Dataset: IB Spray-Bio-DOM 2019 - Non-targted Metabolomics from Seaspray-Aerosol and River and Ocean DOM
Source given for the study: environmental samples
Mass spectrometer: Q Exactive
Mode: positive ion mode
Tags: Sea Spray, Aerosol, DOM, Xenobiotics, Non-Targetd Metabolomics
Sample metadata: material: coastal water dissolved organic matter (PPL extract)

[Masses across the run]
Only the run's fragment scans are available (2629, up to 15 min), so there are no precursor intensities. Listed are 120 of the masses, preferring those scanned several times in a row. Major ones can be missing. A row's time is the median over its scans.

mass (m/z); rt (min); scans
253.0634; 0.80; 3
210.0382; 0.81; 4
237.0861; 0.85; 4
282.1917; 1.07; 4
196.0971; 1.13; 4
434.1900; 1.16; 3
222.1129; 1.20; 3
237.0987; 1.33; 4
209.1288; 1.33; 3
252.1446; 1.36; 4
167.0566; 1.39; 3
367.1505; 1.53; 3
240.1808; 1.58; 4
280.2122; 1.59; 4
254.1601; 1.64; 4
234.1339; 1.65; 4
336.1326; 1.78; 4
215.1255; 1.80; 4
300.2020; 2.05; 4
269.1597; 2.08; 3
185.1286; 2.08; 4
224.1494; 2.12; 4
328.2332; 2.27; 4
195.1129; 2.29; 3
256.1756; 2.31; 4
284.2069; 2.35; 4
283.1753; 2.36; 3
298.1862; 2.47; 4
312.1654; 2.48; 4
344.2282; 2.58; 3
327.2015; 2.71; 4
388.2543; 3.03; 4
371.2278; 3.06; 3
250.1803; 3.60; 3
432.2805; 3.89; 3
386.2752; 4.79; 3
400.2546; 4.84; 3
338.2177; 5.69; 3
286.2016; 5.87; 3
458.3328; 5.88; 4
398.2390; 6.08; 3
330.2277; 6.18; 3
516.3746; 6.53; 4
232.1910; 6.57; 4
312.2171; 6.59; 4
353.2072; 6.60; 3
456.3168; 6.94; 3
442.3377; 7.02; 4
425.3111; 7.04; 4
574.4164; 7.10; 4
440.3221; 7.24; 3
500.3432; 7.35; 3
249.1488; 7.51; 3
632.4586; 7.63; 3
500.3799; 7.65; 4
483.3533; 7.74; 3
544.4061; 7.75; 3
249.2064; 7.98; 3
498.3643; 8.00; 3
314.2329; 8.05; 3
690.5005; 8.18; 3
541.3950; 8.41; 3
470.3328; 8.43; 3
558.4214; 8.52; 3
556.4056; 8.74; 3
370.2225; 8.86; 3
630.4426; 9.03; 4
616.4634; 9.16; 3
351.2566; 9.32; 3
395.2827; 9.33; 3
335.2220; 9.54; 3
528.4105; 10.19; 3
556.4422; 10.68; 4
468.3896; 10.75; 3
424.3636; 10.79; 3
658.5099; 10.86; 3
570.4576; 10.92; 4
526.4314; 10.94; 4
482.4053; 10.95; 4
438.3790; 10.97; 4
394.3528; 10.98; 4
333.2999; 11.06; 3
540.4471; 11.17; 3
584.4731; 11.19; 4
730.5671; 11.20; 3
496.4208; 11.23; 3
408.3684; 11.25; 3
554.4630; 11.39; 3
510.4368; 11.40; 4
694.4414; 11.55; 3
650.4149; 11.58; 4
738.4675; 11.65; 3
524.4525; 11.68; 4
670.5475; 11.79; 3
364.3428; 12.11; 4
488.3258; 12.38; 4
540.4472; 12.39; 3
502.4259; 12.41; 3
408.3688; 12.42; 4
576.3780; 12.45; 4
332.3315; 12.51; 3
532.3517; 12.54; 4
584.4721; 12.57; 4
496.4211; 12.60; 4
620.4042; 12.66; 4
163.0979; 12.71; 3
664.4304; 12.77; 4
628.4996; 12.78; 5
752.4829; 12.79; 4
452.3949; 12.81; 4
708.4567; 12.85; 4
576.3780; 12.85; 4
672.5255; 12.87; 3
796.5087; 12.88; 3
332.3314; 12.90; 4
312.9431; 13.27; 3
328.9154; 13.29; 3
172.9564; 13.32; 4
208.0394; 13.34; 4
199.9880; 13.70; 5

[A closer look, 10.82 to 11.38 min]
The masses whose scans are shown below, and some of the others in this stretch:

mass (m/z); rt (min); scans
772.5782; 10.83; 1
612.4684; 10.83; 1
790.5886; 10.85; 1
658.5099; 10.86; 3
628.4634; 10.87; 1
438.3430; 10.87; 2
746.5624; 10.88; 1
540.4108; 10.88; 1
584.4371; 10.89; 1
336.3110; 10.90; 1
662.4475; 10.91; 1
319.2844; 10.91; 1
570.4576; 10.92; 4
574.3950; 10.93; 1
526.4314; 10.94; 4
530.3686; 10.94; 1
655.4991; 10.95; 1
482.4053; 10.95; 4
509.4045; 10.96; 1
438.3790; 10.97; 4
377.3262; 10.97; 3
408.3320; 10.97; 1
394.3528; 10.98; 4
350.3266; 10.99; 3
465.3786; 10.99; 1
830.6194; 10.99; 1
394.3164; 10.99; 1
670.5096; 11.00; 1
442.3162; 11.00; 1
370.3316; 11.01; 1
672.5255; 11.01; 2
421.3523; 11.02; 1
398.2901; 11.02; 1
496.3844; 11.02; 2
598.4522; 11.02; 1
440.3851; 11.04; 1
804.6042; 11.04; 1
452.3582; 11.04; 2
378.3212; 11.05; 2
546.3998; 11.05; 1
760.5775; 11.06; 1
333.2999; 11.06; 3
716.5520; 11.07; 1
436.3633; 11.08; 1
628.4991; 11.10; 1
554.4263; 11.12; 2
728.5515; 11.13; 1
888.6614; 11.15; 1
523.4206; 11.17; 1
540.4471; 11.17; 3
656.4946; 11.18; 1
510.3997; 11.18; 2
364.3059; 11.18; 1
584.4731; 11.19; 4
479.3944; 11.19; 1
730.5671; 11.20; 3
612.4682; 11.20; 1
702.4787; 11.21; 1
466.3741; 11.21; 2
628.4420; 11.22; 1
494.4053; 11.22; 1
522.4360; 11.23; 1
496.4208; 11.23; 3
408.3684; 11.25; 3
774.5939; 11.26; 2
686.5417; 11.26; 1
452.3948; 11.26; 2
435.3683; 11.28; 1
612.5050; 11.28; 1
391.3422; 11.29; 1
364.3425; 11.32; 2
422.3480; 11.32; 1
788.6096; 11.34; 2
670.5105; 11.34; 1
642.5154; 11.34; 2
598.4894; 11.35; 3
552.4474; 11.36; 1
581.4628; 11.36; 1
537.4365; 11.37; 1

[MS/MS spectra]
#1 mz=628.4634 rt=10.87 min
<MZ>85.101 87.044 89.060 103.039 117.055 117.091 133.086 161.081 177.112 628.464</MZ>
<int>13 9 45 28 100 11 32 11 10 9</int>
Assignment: Likely formula C31H62O11 ([M+NH4]+, ion C31H66NO11+). Estimated probability 1.00.
Ranked candidates for C31H62O11 [M+NH4]+: 0.10 CCCCCCCCCCCCOCCOCCOCCOCCOCCOCCOCCOCCOCC(=O)OC; 0.90 none of these
Fragment ions: m/z 85.101 C6H13+; m/z 87.044 C4H7O2+; m/z 89.060 C4H9O2+; m/z 103.039 C4H7O3+; m/z 117.055 C5H9O3+; m/z 117.091 C6H13O2+; m/z 161.081 C7H13O4+; m/z 177.112 C8H17O4+; m/z 628.464 precursor

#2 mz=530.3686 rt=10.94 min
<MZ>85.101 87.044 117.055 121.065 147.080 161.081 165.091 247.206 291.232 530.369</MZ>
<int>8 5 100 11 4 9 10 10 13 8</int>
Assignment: Tentatively CCCCCCCCCc1ccc(OCCOCCOCCOCCOCCOCC(=O)OC)cc1 or a related isomer (C28H48O8, [M+NH4]+). Estimated probability 0.52.
Ranked candidates for C28H48O8 [M+NH4]+: 0.27 CCCCCCCCCc1ccc(OCCOCCOCCOCCOCCOCC(=O)OC)cc1; 0.09 CCCCCCC(C)(C)c1ccc(OCCOCCOCCOCCOCCOCC(=O)OC)cc1 (in silico); 0.64 none of these
Fragment ions: m/z 85.101 C6H13+; m/z 87.044 C4H7O2+; m/z 117.055 C5H9O3+; m/z 121.065 C8H9O+; m/z 147.080 C10H11O+; m/z 161.081 C7H13O4+; m/z 165.091 C10H13O2+; m/z 247.206 C17H27O+; m/z 291.232 C19H31O2+; m/z 530.369 precursor

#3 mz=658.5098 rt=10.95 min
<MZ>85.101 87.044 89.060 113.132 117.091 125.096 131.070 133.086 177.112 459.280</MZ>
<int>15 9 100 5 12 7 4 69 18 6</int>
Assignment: Tentatively C13-Alcohol-10-ethoxylate, CCCCCCCCCCCCCOCCOCCOCCOCCOCCOCCOCCOCCOCCOCCO or a related isomer (C33H68O11, [M+NH4]+). Estimated probability 0.52.
Ranked candidates for C33H68O11 [M+NH4]+: 0.27 C13-Alcohol-10-ethoxylate, CCCCCCCCCCCCCOCCOCCOCCOCCOCCOCCOCCOCCOCCOCCO; 0.05 CC(C)CCCCCCCCCCOCCOCCOCCOCCOCCOCCOCCOCCOCCOCCO; 0.68 none of these
Fragment ions: m/z 85.101 C6H13+; m/z 87.044 C4H7O2+; m/z 89.060 C4H9O2+; m/z 113.132 C8H17+; m/z 117.091 C6H13O2+; m/z 125.096 C8H13O+; m/z 177.112 C8H17O4+; m/z 459.280 C20H43O11+

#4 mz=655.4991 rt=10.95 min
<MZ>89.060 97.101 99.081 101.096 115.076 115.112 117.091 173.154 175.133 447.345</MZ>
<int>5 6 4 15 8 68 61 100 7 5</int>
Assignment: Likely formula C34H70O11 ([M+H]+, ion C34H71O11+). Estimated probability 0.97. Class: Organooxygen compounds.
Ranked candidates for C34H70O11 [M+H]+: 0.11 CCCCOC(C)COC(C)COC(C)COC(C)COC(C)COC(C)COC(C)COC(C)COC(C)COC(C)CO; 0.89 none of these
Fragment ions: m/z 89.060 C4H9O2+; m/z 97.101 C7H13+; m/z 101.096 C6H13O+; m/z 115.076 C6H11O2+; m/z 115.112 C7H15O+; m/z 117.091 C6H13O2+; m/z 173.154 C10H21O2+; m/z 175.133 C9H19O3+

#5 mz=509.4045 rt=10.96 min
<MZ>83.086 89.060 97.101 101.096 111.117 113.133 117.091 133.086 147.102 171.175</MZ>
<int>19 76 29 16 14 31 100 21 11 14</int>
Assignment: Likely formula C27H56O8 ([M+H]+, ion C27H57O8+). This scan alone may not settle the call. Estimated probability 0.87.
Ranked candidates for C27H56O8 [M+H]+: 0.10 CCCCCCCCCCCCCOCCOCCOCCOCCOCCOCCOCCO; 0.08 CC(C)CCCCCCCCCCOCCOCCOCCOCCOCCOCCOCCO; 0.82 none of these
Fragment ions: m/z 83.086 C6H11+; m/z 97.101 C7H13+; m/z 101.096 C6H13O+; m/z 111.117 C8H15+; m/z 113.133 C8H17+; m/z 117.091 C6H13O2+; m/z 147.102 C7H15O3+; m/z 171.175 C11H23O+

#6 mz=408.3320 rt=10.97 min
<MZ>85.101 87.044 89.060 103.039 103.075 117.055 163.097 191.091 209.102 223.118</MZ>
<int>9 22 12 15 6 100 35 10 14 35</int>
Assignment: [M+NH4]+ of C21H42O6; probably methyl 2-[2-[2-(2-dodecoxyethoxy)ethoxy]ethoxy]acetate, CCCCCCCCCCCCOCCOCCOCCOCC(=O)OC or a near isomer. Estimated probability 0.71.
Fragment ions: m/z 85.101 C6H13+; m/z 87.044 C4H7O2+; m/z 103.039 C4H7O3+; m/z 103.075 C5H11O2+; m/z 117.055 C5H9O3+; m/z 163.097 C7H15O4+; m/z 191.091 C8H15O5+; m/z 209.102 C8H17O6+; m/z 223.118 C9H19O6+

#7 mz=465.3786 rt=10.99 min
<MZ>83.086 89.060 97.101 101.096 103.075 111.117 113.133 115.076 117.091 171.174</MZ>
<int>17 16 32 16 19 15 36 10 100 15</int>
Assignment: Ion formula probably C25H53O7+. Estimated probability 0.63.
Fragment ions: m/z 83.086 C6H11+; m/z 97.101 C7H13+; m/z 101.096 C6H13O+; m/z 103.075 C5H11O2+; m/z 111.117 C8H15+; m/z 113.133 C8H17+; m/z 115.076 C6H11O2+; m/z 117.091 C6H13O2+; m/z 171.174 C11H23O+

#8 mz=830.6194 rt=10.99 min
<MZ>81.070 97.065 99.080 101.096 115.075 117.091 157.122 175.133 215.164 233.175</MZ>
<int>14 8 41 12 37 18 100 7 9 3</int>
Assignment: Ion formula probably C42H88NO14+. Estimated probability 0.63.
Ranked candidates for C42H84O14 [M+NH4]+: 0.15 C=CCOCC(C)OCC(C)OCC(C)OCC(C)OCC(C)OCC(C)OCC(C)OCC(C)OCC(C)OCC(C)OCC(C)OCC(C)OCC(C)O (in silico); 0.85 none of these
Fragment ions: m/z 81.070 C6H9+; m/z 97.065 C6H9O+; m/z 99.080 C6H11O+; m/z 101.096 C6H13O+; m/z 115.075 C6H11O2+; m/z 117.091 C6H13O2+; m/z 157.122 C9H17O2+; m/z 175.133 C9H19O3+; m/z 215.164 C12H23O3+

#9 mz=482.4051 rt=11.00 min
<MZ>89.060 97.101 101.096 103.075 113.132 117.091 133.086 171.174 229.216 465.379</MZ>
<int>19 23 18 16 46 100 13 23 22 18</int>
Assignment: Likely formula C25H52O7 ([M+NH4]+, ion C25H56NO7+). Estimated probability 0.97. Class: Organooxygen compounds.
Ranked candidates for C25H52O7 [M+NH4]+: 0.09 CCCCCCCCCCCCCOCCOCCOCCOCCOCCOCCO; 0.03 CCCCCCCCCCOCC(C)OCC(C)OCC(C)OCCOCCOCCO (in silico); 0.88 none of these
Fragment ions: m/z 97.101 C7H13+; m/z 101.096 C6H13O+; m/z 103.075 C5H11O2+; m/z 113.132 C8H17+; m/z 117.091 C6H13O2+; m/z 171.174 C11H23O+; m/z 229.216 C14H29O2+; m/z 465.379 C25H53O7+ (loss of NH3)

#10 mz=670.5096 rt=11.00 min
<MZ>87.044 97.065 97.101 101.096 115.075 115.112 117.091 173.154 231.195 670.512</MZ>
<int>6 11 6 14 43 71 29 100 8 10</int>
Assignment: Likely formula C34H68O11 ([M+NH4]+, ion C34H72NO11+). Estimated probability 0.73.
Fragment ions: m/z 87.044 C4H7O2+; m/z 97.065 C6H9O+; m/z 97.101 C7H13+; m/z 101.096 C6H13O+; m/z 115.075 C6H11O2+; m/z 115.112 C7H15O+; m/z 117.091 C6H13O2+; m/z 173.154 C10H21O2+; m/z 231.195 C13H27O3+; m/z 670.512 precursor

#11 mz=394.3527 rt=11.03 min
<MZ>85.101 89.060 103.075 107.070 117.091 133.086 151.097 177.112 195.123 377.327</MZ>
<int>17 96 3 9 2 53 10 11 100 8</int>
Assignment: Likely formula C21H44O5 ([M+NH4]+, ion C21H48NO5+). Estimated probability 0.97. Class: Organooxygen compounds.
Ranked candidates for C21H44O5 [M+NH4]+: 0.13 2-[2-[2-(2-tridecoxyethoxy)ethoxy]ethoxy]ethanol, CCCCCCCCCCCCCOCCOCCOCCOCCO; 0.06 2-[2-[2-(2-tridecan-7-yloxyethoxy)ethoxy]ethoxy]ethanol, CCCCCCC(CCCCCC)OCCOCCOCCOCCO; 0.04 CCCCCCCCCCCC(C)OCCOCCOCCOCCO (in silico); 0.77 none of these
Fragment ions: m/z 85.101 C6H13+; m/z 107.070 C4H11O3+; m/z 151.097 C6H15O4+; m/z 195.123 C8H19O5+; m/z 377.327 C21H45O5+ (loss of NH3)

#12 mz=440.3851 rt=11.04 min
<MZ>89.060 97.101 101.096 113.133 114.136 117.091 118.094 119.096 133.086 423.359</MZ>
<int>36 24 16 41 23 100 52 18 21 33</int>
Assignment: Ion formula probably C25H50N3O3+. Estimated probability 0.60.
Fragment ions: m/z 97.101 C7H13+; m/z 101.096 C6H13O+; m/z 113.133 C8H17+; m/z 117.091 C6H13O2+; m/z 423.359 C25H47N2O3+ (loss of NH3)

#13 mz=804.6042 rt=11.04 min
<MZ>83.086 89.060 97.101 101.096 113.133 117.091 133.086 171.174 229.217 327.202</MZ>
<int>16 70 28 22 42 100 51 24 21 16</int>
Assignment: Likely formula C40H82O14 ([M+NH4]+, ion C40H86NO14+). Estimated probability 0.83. Class: Organooxygen compounds.
Ranked candidates for C40H82O14 [M+NH4]+: 0.21 CCCCCCCCOCC(C)OCC(C)OCC(C)OCC(C)OCC(C)OCC(C)OCCOCCOCCOCCOCCOCCOCCO (in silico); 0.79 none of these
Fragment ions: m/z 83.086 C6H11+; m/z 89.060 C4H9O2+; m/z 97.101 C7H13+; m/z 101.096 C6H13O+; m/z 113.133 C8H17+; m/z 117.091 C6H13O2+; m/z 171.174 C11H23O+; m/z 229.217 C14H29O2+; m/z 327.202 C14H31O8+

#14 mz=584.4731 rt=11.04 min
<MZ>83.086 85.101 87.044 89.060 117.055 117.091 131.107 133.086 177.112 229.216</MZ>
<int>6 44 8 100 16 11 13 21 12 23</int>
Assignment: Tentatively CCCCCCCCCCCCCCOCCOCCOCCOCCOCCOCCOCCOCCO or a related isomer (C30H62O9, [M+NH4]+). Estimated probability 0.51.
Fragment ions: m/z 83.086 C6H11+; m/z 85.101 C6H13+; m/z 87.044 C4H7O2+; m/z 89.060 C4H9O2+; m/z 117.055 C5H9O3+; m/z 117.091 C6H13O2+; m/z 131.107 C7H15O2+; m/z 177.112 C8H17O4+; m/z 229.216 C14H29O2+

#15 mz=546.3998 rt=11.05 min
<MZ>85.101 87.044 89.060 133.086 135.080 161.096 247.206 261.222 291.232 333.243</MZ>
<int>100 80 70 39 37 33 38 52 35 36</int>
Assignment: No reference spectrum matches. Formula candidates: C29H56NO8+, score 0.46. By mass alone: 135.080 C9H11O+, 89.060 C4H9O2+, 87.044 C4H7O2+, 85.101 C6H13+.

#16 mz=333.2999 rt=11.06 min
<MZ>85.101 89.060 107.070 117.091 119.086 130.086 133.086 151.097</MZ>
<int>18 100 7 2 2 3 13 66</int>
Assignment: Tentatively 2-[2-(2-tridecoxyethoxy)ethoxy]ethanol, CCCCCCCCCCCCCOCCOCCOCCO or a related isomer (C19H40O4, [M+H]+). Estimated probability 0.61. Class: Organooxygen compounds.
Fragment ions: m/z 85.101 C6H13+; m/z 107.070 C4H11O3+; m/z 151.097 C6H15O4+

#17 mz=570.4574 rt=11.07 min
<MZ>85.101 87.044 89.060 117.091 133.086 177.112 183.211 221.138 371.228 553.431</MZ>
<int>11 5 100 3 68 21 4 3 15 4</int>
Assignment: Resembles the [M+NH4]+ spectrum of Polidocanol (CCCCCCCCCCCCOCCOCCOCCOCCOCCOCCOCCOCCOCCO, m/z 600.4681); the precursor differs by -CH2O. Ion C29H64NO9+, neutral C29H60O9. Treat the relationship as a lead only.
Fragment ions: m/z 85.101 C6H13+; m/z 87.044 C4H7O2+; m/z 89.060 C4H9O2+; m/z 117.091 C6H13O2+; m/z 177.112 C8H17O4+; m/z 183.211 C13H27+; m/z 221.138 C10H21O5+; m/z 371.228 C16H35O9+; m/z 553.431 C29H61O9+ (loss of NH3)

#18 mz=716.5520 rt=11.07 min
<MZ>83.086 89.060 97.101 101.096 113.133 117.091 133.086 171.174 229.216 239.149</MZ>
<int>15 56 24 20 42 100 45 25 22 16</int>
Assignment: Likely formula C36H74O12 ([M+NH4]+, ion C36H78NO12+). Estimated probability 0.87.
Ranked candidates for C36H74O12 [M+NH4]+: 0.19 CCCCCCCCOCC(C)OCC(C)OCC(C)OCC(C)OCC(C)OCC(C)OCCOCCOCCOCCOCCO (in silico); 0.81 none of these
Fragment ions: m/z 83.086 C6H11+; m/z 89.060 C4H9O2+; m/z 97.101 C7H13+; m/z 101.096 C6H13O+; m/z 113.133 C8H17+; m/z 117.091 C6H13O2+; m/z 171.174 C11H23O+; m/z 229.216 C14H29O2+; m/z 239.149 C10H23O6+

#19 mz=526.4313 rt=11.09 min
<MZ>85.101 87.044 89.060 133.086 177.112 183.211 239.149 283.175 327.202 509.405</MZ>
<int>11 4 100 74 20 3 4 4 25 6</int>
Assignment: Comes out with scan 5, and the two masses fit one molecule, C27H56O8, as [M+H]+ there and [M+NH4]+ here. So this ion is probably C27H60NO8+.
Ranked candidates for C27H56O8 [M+NH4]+: 0.19 CCCCCCCCCCCCCOCCOCCOCCOCCOCCOCCOCCO; 0.10 CCCCCCCCCCCC(C)OCCOCCOCCOCCOCCOCCOCCO (in silico); 0.71 none of these
Fragment ions: m/z 85.101 C6H13+; m/z 239.149 C10H23O6+; m/z 283.175 C12H27O7+; m/z 327.202 C14H31O8+; m/z 509.405 C27H57O8+ (loss of NH3)

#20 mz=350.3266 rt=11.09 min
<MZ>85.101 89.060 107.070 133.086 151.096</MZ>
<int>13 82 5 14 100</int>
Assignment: Appears at about the same time as scan 16, and together they fit one molecule, C19H40O4, as [M+H]+ there and [M+NH4]+ here. The ion is then C19H44NO4+.
Ranked candidates for C19H40O4 [M+NH4]+: 0.50 2-[2-(2-tridecoxyethoxy)ethoxy]ethanol, CCCCCCCCCCCCCOCCOCCOCCO; 0.09 2-[2-(2-tridecan-2-yloxyethoxy)ethoxy]ethanol, CCCCCCCCCCCC(C)OCCOCCOCCO; 0.41 none of these
Fragment ions: m/z 85.101 C6H13+; m/z 107.070 C4H11O3+; m/z 151.096 C6H15O4+

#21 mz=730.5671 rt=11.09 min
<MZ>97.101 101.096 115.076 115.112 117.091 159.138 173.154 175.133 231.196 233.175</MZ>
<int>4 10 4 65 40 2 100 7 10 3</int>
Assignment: Likely formula C37H76O12 ([M+NH4]+, ion C37H80NO12+). Estimated probability 0.91.
Ranked candidates for C37H76O12 [M+NH4]+: 0.38 CCCCOCC(C)OCC(C)OCC(C)OCC(C)OCC(C)OCC(C)OCC(C)OCC(C)OCC(C)OCC(C)OCC(C)O; 0.13 CCCCOC(C)COC(C)COC(C)COC(C)COC(C)COC(C)COC(C)COC(C)COC(C)COC(C)COC(C)CO; 0.03 CCCCOCCCOCCCOCCCOCCCOCCCOCCCOCCCOCCCOCCCOCCCOCCCO; 0.46 none of these
Fragment ions: m/z 97.101 C7H13+; m/z 101.096 C6H13O+; m/z 115.112 C7H15O+; m/z 117.091 C6H13O2+; m/z 173.154 C10H21O2+; m/z 175.133 C9H19O3+; m/z 231.196 C13H27O3+

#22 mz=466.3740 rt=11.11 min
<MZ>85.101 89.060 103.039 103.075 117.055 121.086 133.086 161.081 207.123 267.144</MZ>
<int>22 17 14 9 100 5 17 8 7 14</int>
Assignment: Tentatively CCCCCCCCCCCCCOCCOCCOCCOCCOCC(=O)OC or a related isomer (C24H48O7, [M+NH4]+). Estimated probability 0.62. Class: Carboxylic acids and derivatives.
Fragment ions: m/z 85.101 C6H13+; m/z 103.039 C4H7O3+; m/z 103.075 C5H11O2+; m/z 117.055 C5H9O3+; m/z 121.086 C5H13O3+; m/z 161.081 C7H13O4+; m/z 207.123 C9H19O5+; m/z 267.144 C11H23O7+

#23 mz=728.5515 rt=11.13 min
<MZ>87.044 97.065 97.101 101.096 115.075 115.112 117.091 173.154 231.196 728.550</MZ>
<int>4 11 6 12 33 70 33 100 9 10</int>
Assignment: Ion formula probably C37H78NO12+. Another ion of the same compound would help confirm this. Estimated probability 0.64.
Fragment ions: m/z 87.044 C4H7O2+; m/z 97.065 C6H9O+; m/z 97.101 C7H13+; m/z 101.096 C6H13O+; m/z 115.075 C6H11O2+; m/z 115.112 C7H15O+; m/z 117.091 C6H13O2+; m/z 173.154 C10H21O2+; m/z 231.196 C13H27O3+; m/z 728.550 precursor

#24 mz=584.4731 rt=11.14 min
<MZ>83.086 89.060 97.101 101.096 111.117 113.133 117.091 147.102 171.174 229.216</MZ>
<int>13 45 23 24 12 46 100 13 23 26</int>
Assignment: Likely formula C30H62O9 ([M+NH4]+, ion C30H66NO9+). Estimated probability 0.99.
Ranked candidates for C30H62O9 [M+NH4]+: 0.14 CCCCCCCCOCC(C)OCC(C)OCC(C)OCC(C)OCC(C)OCC(C)OCCOCCO (in silico); 0.86 none of these
Fragment ions: m/z 83.086 C6H11+; m/z 89.060 C4H9O2+; m/z 97.101 C7H13+; m/z 101.096 C6H13O+; m/z 111.117 C8H15+; m/z 113.133 C8H17+; m/z 117.091 C6H13O2+; m/z 147.102 C7H15O3+; m/z 171.174 C11H23O+; m/z 229.216 C14H29O2+

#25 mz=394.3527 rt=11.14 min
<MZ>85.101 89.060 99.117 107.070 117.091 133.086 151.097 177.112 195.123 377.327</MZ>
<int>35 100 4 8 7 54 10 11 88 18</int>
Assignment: Likely formula C21H44O5 ([M+NH4]+, ion C21H48NO5+). Estimated probability 0.95.
Ranked candidates for C21H44O5 [M+NH4]+: 0.13 2-[2-[2-(2-tridecoxyethoxy)ethoxy]ethoxy]ethanol, CCCCCCCCCCCCCOCCOCCOCCOCCO; 0.06 2-[2-[2-(2-tridecan-7-yloxyethoxy)ethoxy]ethoxy]ethanol, CCCCCCC(CCCCCC)OCCOCCOCCOCCO; 0.04 CCCCCCCCCCCC(C)OCCOCCOCCOCCO (in silico); 0.77 none of these
Fragment ions: m/z 85.101 C6H13+; m/z 99.117 C7H15+; m/z 107.070 C4H11O3+; m/z 117.091 C6H13O2+; m/z 151.097 C6H15O4+; m/z 195.123 C8H19O5+; m/z 377.327 C21H45O5+ (loss of NH3)

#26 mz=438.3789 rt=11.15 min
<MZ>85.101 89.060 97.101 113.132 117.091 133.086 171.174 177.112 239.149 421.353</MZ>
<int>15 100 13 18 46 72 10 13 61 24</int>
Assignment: Tentatively 2-[2-[2-[2-(2-tridecoxyethoxy)ethoxy]ethoxy]ethoxy]ethanol, CCCCCCCCCCCCCOCCOCCOCCOCCOCCO or a related isomer (C23H48O6, [M+NH4]+). Estimated probability 0.52. Class: Organooxygen compounds.
Ranked candidates for C23H48O6 [M+NH4]+: 0.29 2-[2-[2-[2-(2-tridecoxyethoxy)ethoxy]ethoxy]ethoxy]ethanol, CCCCCCCCCCCCCOCCOCCOCCOCCOCCO; 0.71 none of these
Fragment ions: m/z 85.101 C6H13+; m/z 97.101 C7H13+; m/z 113.132 C8H17+; m/z 117.091 C6H13O2+; m/z 171.174 C11H23O+; m/z 239.149 C10H23O6+; m/z 421.353 C23H49O6+ (loss of NH3)

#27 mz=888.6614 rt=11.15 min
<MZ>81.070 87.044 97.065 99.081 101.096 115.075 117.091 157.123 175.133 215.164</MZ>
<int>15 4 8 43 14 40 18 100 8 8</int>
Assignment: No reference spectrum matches. Formula: undetermined. By mass alone: 157.123 C9H17O2+, 117.091 C6H13O2+, 115.075 C6H11O2+, 101.096 C6H13O+, 99.081 C6H11O+, 97.065 C6H9O+, 81.070 C6H9+.

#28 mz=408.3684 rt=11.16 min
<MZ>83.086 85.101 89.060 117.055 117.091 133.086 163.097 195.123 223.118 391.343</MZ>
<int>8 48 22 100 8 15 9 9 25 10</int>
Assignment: Tentatively 2-[2-[2-(2-tetradecoxyethoxy)ethoxy]ethoxy]ethanol, CCCCCCCCCCCCCCOCCOCCOCCOCCO or a related isomer (C22H46O5, [M+NH4]+). This scan alone may not settle the call. Estimated probability 0.58.
Fragment ions: m/z 83.086 C6H11+; m/z 85.101 C6H13+; m/z 117.055 C5H9O3+; m/z 117.091 C6H13O2+; m/z 163.097 C7H15O4+; m/z 195.123 C8H19O5+; m/z 391.343 C22H47O5+ (loss of NH3)

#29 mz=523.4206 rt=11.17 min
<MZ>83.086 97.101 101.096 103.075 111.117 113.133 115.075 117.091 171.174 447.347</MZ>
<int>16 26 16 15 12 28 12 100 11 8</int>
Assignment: Ion formula C28H59O8+; adduct and structure open. Another ion of the same compound would help confirm this. Estimated probability 0.92.
Fragment ions: m/z 83.086 C6H11+; m/z 97.101 C7H13+; m/z 101.096 C6H13O+; m/z 103.075 C5H11O2+; m/z 111.117 C8H15+; m/z 113.133 C8H17+; m/z 115.075 C6H11O2+; m/z 117.091 C6H13O2+; m/z 171.174 C11H23O+

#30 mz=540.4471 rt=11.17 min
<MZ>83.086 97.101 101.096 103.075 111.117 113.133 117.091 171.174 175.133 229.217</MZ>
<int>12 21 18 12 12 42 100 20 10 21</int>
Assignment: Likely formula C28H58O8 ([M+NH4]+, ion C28H62NO8+). Estimated probability 0.94.
Fragment ions: m/z 83.086 C6H11+; m/z 97.101 C7H13+; m/z 101.096 C6H13O+; m/z 103.075 C5H11O2+; m/z 111.117 C8H15+; m/z 113.133 C8H17+; m/z 117.091 C6H13O2+; m/z 171.174 C11H23O+; m/z 175.133 C9H19O3+; m/z 229.217 C14H29O2+

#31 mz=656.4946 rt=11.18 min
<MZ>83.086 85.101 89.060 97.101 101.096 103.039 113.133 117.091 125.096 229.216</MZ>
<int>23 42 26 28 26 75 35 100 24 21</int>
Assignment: Likely formula C33H66O11 ([M+NH4]+, ion C33H70NO11+). This scan alone may not settle the call. Estimated probability 0.87.
Fragment ions: m/z 83.086 C6H11+; m/z 85.101 C6H13+; m/z 89.060 C4H9O2+; m/z 97.101 C7H13+; m/z 101.096 C6H13O+; m/z 103.039 C4H7O3+; m/z 113.133 C8H17+; m/z 117.091 C6H13O2+; m/z 125.096 C8H13O+; m/z 229.216 C14H29O2+

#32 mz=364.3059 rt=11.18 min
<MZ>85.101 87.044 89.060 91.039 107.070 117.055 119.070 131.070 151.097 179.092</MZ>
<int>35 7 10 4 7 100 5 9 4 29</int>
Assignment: Likely formula C19H38O5 ([M+NH4]+, ion C19H42NO5+). Estimated probability 0.97.
Ranked candidates for C19H38O5 [M+NH4]+: 0.43 methyl 2-[2-(2-dodecoxyethoxy)ethoxy]acetate, CCCCCCCCCCCCOCCOCCOCC(=O)OC; 0.57 none of these
Fragment ions: m/z 85.101 C6H13+; m/z 87.044 C4H7O2+; m/z 91.039 C3H7O3+; m/z 107.070 C4H11O3+; m/z 117.055 C5H9O3+; m/z 119.070 C5H11O3+; m/z 131.070 C6H11O3+; m/z 179.092 C7H15O5+

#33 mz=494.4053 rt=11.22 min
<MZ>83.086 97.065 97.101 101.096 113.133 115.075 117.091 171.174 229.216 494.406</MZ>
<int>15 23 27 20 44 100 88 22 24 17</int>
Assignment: Likely formula C26H52O7 ([M+NH4]+, ion C26H56NO7+). Estimated probability 0.82.
Fragment ions: m/z 83.086 C6H11+; m/z 97.065 C6H9O+; m/z 97.101 C7H13+; m/z 101.096 C6H13O+; m/z 113.133 C8H17+; m/z 115.075 C6H11O2+; m/z 117.091 C6H13O2+; m/z 171.174 C11H23O+; m/z 229.216 C14H29O2+; m/z 494.406 precursor

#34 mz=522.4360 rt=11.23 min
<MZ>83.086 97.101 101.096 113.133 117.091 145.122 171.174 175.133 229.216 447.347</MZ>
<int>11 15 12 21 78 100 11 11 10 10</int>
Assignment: Ion formula probably C28H60NO7+. Another ion of the same compound would help confirm this. Estimated probability 0.81.
Fragment ions: m/z 83.086 C6H11+; m/z 97.101 C7H13+; m/z 101.096 C6H13O+; m/z 113.133 C8H17+; m/z 117.091 C6H13O2+; m/z 145.122 C8H17O2+; m/z 171.174 C11H23O+; m/z 175.133 C9H19O3+; m/z 229.216 C14H29O2+

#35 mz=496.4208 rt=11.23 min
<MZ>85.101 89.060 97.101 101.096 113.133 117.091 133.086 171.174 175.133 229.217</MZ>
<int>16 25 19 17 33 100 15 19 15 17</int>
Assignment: Likely formula C26H54O7 ([M+NH4]+, ion C26H58NO7+). Estimated probability 0.97.
Ranked candidates for C26H54O7 [M+NH4]+: 0.14 CCCCCCCCOCC(C)OCC(C)OCC(C)OCC(C)OCC(C)OCC(C)O (in silico); 0.07 CCCCCCCCOC(C)COC(C)COC(C)COC(C)COC(C)COC(C)CO; 0.79 none of these
Fragment ions: m/z 85.101 C6H13+; m/z 97.101 C7H13+; m/z 101.096 C6H13O+; m/z 113.133 C8H17+; m/z 117.091 C6H13O2+; m/z 171.174 C11H23O+; m/z 175.133 C9H19O3+; m/z 229.217 C14H29O2+

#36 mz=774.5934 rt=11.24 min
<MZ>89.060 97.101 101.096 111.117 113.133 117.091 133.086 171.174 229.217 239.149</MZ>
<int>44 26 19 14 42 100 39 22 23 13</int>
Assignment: Tentatively CCCCCCCCCCCCCCCOCCOCCOCCOCCOCCOCCOCCOCCOCCOCCOCCOCCO or a related isomer (C39H80O13, [M+NH4]+). Estimated probability 0.51. Class: Organooxygen compounds.
Fragment ions: m/z 89.060 C4H9O2+; m/z 97.101 C7H13+; m/z 101.096 C6H13O+; m/z 111.117 C8H15+; m/z 113.133 C8H17+; m/z 117.091 C6H13O2+; m/z 171.174 C11H23O+; m/z 229.217 C14H29O2+; m/z 239.149 C10H23O6+

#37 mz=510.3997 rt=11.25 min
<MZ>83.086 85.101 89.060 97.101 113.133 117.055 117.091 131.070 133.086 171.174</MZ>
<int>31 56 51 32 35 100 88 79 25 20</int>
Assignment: Likely formula C26H52O8 ([M+NH4]+, ion C26H56NO8+). Estimated probability 0.79.
Fragment ions: m/z 83.086 C6H11+; m/z 85.101 C6H13+; m/z 89.060 C4H9O2+; m/z 97.101 C7H13+; m/z 113.133 C8H17+; m/z 117.055 C5H9O3+; m/z 117.091 C6H13O2+; m/z 131.070 C6H11O3+; m/z 171.174 C11H23O+

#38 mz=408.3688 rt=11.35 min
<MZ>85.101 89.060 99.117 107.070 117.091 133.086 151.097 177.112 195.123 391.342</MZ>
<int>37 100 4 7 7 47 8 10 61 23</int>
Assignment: Likely formula C22H46O5 ([M+NH4]+, ion C22H50NO5+). Estimated probability 0.97.
Ranked candidates for C22H46O5 [M+NH4]+: 0.56 2-[2-[2-(2-tetradecoxyethoxy)ethoxy]ethoxy]ethanol, CCCCCCCCCCCCCCOCCOCCOCCOCCO; 0.44 none of these
Fragment ions: m/z 85.101 C6H13+; m/z 107.070 C4H11O3+; m/z 117.091 C6H13O2+; m/z 151.097 C6H15O4+; m/z 195.123 C8H19O5+; m/z 391.342 C22H47O5+ (loss of NH3)

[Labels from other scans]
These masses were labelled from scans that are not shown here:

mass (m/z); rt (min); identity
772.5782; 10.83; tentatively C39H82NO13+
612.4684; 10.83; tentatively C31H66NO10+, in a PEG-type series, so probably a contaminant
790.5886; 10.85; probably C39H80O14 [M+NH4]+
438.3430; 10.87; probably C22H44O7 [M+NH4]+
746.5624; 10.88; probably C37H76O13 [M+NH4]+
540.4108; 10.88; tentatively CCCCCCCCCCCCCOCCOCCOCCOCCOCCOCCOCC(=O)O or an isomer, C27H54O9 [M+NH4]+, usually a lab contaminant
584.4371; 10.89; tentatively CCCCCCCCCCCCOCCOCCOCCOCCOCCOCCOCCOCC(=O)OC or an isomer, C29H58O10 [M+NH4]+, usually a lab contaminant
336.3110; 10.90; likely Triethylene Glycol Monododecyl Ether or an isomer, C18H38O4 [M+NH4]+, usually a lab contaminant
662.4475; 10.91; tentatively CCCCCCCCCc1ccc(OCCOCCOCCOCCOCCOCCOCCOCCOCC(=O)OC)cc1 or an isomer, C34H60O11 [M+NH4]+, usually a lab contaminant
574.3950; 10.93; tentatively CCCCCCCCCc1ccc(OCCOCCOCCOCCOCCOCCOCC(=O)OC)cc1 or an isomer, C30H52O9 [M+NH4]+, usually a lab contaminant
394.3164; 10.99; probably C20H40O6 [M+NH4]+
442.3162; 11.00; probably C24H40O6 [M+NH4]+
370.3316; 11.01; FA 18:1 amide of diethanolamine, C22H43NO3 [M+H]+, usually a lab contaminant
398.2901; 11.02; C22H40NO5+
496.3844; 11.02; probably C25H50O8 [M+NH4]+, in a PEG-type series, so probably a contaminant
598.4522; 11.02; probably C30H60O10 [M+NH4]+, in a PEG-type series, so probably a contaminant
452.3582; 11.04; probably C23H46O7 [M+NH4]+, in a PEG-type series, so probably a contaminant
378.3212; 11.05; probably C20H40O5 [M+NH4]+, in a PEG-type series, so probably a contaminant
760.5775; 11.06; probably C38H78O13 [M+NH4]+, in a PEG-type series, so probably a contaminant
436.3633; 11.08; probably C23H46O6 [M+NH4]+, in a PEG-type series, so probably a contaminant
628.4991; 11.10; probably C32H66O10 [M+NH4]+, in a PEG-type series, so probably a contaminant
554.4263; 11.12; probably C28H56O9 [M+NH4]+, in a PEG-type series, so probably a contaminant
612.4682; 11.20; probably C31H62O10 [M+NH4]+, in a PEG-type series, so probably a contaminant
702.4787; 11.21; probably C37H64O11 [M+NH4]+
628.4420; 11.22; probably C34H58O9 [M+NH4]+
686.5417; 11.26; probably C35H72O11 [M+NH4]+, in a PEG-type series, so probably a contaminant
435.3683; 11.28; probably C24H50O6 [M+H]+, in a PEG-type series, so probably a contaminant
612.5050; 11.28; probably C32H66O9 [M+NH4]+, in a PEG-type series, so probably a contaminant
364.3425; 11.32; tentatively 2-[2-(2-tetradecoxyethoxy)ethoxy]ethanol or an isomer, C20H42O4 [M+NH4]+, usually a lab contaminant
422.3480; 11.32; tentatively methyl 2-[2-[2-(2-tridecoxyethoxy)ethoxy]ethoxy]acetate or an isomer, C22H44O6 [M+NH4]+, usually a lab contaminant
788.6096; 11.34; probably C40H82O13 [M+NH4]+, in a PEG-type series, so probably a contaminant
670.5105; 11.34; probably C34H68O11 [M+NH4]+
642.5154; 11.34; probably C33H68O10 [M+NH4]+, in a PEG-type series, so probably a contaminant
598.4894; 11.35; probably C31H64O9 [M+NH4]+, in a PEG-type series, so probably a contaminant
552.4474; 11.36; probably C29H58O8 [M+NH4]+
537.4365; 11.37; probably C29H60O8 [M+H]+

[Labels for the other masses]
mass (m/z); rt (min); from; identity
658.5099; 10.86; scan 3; tentatively C13-Alcohol-10-ethoxylate or an isomer, C33H68O11 [M+NH4]+, usually a lab contaminant
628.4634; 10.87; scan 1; probably C31H62O11 [M+NH4]+, in a PEG-type series, so probably a contaminant
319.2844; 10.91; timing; probably [M+H]+ of the molecule that gives 336.3110 (likely Triethylene Glycol Monododecyl Ether or an isomer), usually a lab contaminant
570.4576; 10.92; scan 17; probably C29H60O9 [M+NH4]+, in a PEG-type series, so probably a contaminant
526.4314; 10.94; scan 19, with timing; probably [M+NH4]+ of the molecule that gives 509.4045 (C27H56O8), in a PEG-type series, so probably a contaminant
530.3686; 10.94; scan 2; tentatively CCCCCCCCCc1ccc(OCCOCCOCCOCCOCCOCC(=O)OC)cc1 or an isomer, C28H48O8 [M+NH4]+, usually a lab contaminant
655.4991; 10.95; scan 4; probably C34H70O11 [M+H]+
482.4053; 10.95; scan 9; probably C25H52O7 [M+NH4]+, in a PEG-type series, so probably a contaminant
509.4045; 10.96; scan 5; probably C27H56O8 [M+H]+, in a PEG-type series, so probably a contaminant
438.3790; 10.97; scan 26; tentatively 2-[2-[2-[2-(2-tridecoxyethoxy)ethoxy]ethoxy]ethoxy]ethanol or an isomer, C23H48O6 [M+NH4]+, usually a lab contaminant
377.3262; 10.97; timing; probably [M+H]+ of the molecule that gives 394.3528 (C21H44O5), in a PEG-type series, so probably a contaminant
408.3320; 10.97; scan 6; likely methyl 2-[2-[2-(2-dodecoxyethoxy)ethoxy]ethoxy]acetate or an isomer, C21H42O6 [M+NH4]+, usually a lab contaminant
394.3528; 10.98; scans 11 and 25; probably C21H44O5 [M+NH4]+, in a PEG-type series, so probably a contaminant
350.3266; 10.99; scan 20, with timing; probably [M+NH4]+ of the molecule that gives 333.2999 (tentatively 2-[2-(2-tridecoxyethoxy)ethoxy]ethanol or an isomer), usually a lab contaminant
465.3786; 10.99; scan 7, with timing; probably [M+H]+ of the molecule that gives 482.4053 (C25H52O7), in a PEG-type series, so probably a contaminant
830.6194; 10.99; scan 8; tentatively C42H88NO14+
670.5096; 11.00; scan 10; probably C34H68O11 [M+NH4]+
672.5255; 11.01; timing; probably [M+NH4]+ of the molecule that gives 655.4991 (C34H70O11)
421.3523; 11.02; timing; probably [M+H]+ of the molecule that gives 438.3790 (C23H48O6), usually a lab contaminant
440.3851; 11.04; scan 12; tentatively C25H50N3O3+
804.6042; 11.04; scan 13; probably C40H82O14 [M+NH4]+, in a PEG-type series, so probably a contaminant
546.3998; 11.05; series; likely a PEG-type polymer or detergent, one of a series 44.026 Da apart in neutral mass
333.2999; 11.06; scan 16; tentatively 2-[2-(2-tridecoxyethoxy)ethoxy]ethanol or an isomer, C19H40O4 [M+H]+, usually a lab contaminant
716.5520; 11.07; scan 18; probably C36H74O12 [M+NH4]+, in a PEG-type series, so probably a contaminant
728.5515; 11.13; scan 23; tentatively C37H78NO12+
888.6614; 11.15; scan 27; not assigned
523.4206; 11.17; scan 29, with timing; probably [M+H]+ of the molecule that gives 540.4471 (C28H58O8), in a PEG-type series, so probably a contaminant
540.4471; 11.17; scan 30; probably C28H58O8 [M+NH4]+, in a PEG-type series, so probably a contaminant
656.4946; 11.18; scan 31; probably C33H66O11 [M+NH4]+, in a PEG-type series, so probably a contaminant
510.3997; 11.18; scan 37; probably C26H52O8 [M+NH4]+, in a PEG-type series, so probably a contaminant
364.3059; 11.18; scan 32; probably C19H38O5 [M+NH4]+, in a PEG-type series, so probably a contaminant
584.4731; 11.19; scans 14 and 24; tentatively CCCCCCCCCCCCCCOCCOCCOCCOCCOCCOCCOCCOCCO or an isomer, C30H62O9 [M+NH4]+, usually a lab contaminant
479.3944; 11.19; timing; probably [M+H]+ of the molecule that gives 496.4208 (C26H54O7), in a PEG-type series, so probably a contaminant
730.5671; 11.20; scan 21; probably C37H76O12 [M+NH4]+, in a PEG-type series, so probably a contaminant
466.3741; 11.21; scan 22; tentatively CCCCCCCCCCCCCOCCOCCOCCOCCOCC(=O)OC or an isomer, C24H48O7 [M+NH4]+, usually a lab contaminant
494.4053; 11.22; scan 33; probably C26H52O7 [M+NH4]+
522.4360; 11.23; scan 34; tentatively C28H60NO7+
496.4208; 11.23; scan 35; probably C26H54O7 [M+NH4]+, in a PEG-type series, so probably a contaminant
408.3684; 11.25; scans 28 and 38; tentatively 2-[2-[2-(2-tetradecoxyethoxy)ethoxy]ethoxy]ethanol or an isomer, C22H46O5 [M+NH4]+, usually a lab contaminant
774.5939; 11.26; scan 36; tentatively CCCCCCCCCCCCCCCOCCOCCOCCOCCOCCOCCOCCOCCOCCOCCOCCOCCO or an isomer, C39H80O13 [M+NH4]+, usually a lab contaminant
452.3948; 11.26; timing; probably [M+NH4]+ of the molecule that gives 435.3683 (C24H50O6), in a PEG-type series, so probably a contaminant
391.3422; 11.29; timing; probably [M+H]+ of the molecule that gives 408.3684 (C22H46O5), usually a lab contaminant
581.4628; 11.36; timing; probably [M+H]+ of the molecule that gives 598.4894 (C31H64O9), in a PEG-type series, so probably a contaminant

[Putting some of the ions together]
- At 10.90 min, 2 masses probably come from one molecule, likely Triethylene Glycol Monododecyl Ether or an isomer (C18H38O4), usually a lab contaminant: 336.3110 [M+NH4]+ and 319.2844 [M+H]+.
- At 10.95 min, 2 masses probably come from one molecule, C34H70O11: 655.4991 [M+H]+ and 672.5255 [M+NH4]+.
- At 10.95 min, 2 masses probably come from one molecule, C25H52O7, in a PEG-type series, so probably a contaminant: 482.4053 [M+NH4]+ and 465.3786 [M+H]+.
- At 10.96 min, 2 masses probably come from one molecule, C27H56O8, in a PEG-type series, so probably a contaminant: 509.4045 [M+H]+ and 526.4314 [M+NH4]+.
- At 10.97 min, 2 masses probably come from one molecule, tentatively 2-[2-[2-[2-(2-tridecoxyethoxy)ethoxy]ethoxy]ethoxy]ethanol or an isomer (C23H48O6), usually a lab contaminant: 438.3790 [M+NH4]+ and 421.3523 [M+H]+.
- At 10.98 min, 2 masses probably come from one molecule, C21H44O5, in a PEG-type series, so probably a contaminant: 394.3528 [M+NH4]+ and 377.3262 [M+H]+.
- At 11.06 min, 2 masses probably come from one molecule, tentatively 2-[2-(2-tridecoxyethoxy)ethoxy]ethanol or an isomer (C19H40O4), usually a lab contaminant: 333.2999 [M+H]+ and 350.3266 [M+NH4]+.
- At 11.17 min, 2 masses probably come from one molecule, C28H58O8, in a PEG-type series, so probably a contaminant: 540.4471 [M+NH4]+ and 523.4206 [M+H]+.
- At 11.23 min, 2 masses probably come from one molecule, C26H54O7, in a PEG-type series, so probably a contaminant: 496.4208 [M+NH4]+ and 479.3944 [M+H]+.
- At 11.25 min, 2 masses probably come from one molecule, tentatively 2-[2-[2-(2-tetradecoxyethoxy)ethoxy]ethoxy]ethanol or an isomer (C22H46O5), usually a lab contaminant: 408.3684 [M+NH4]+ and 391.3422 [M+H]+.
- At 11.28 min, 2 masses probably come from one molecule, C24H50O6, in a PEG-type series, so probably a contaminant: 435.3683 [M+H]+ and 452.3948 [M+NH4]+.
- At 11.35 min, 2 masses probably come from one molecule, C31H64O9, in a PEG-type series, so probably a contaminant: 598.4894 [M+NH4]+ and 581.4628 [M+H]+.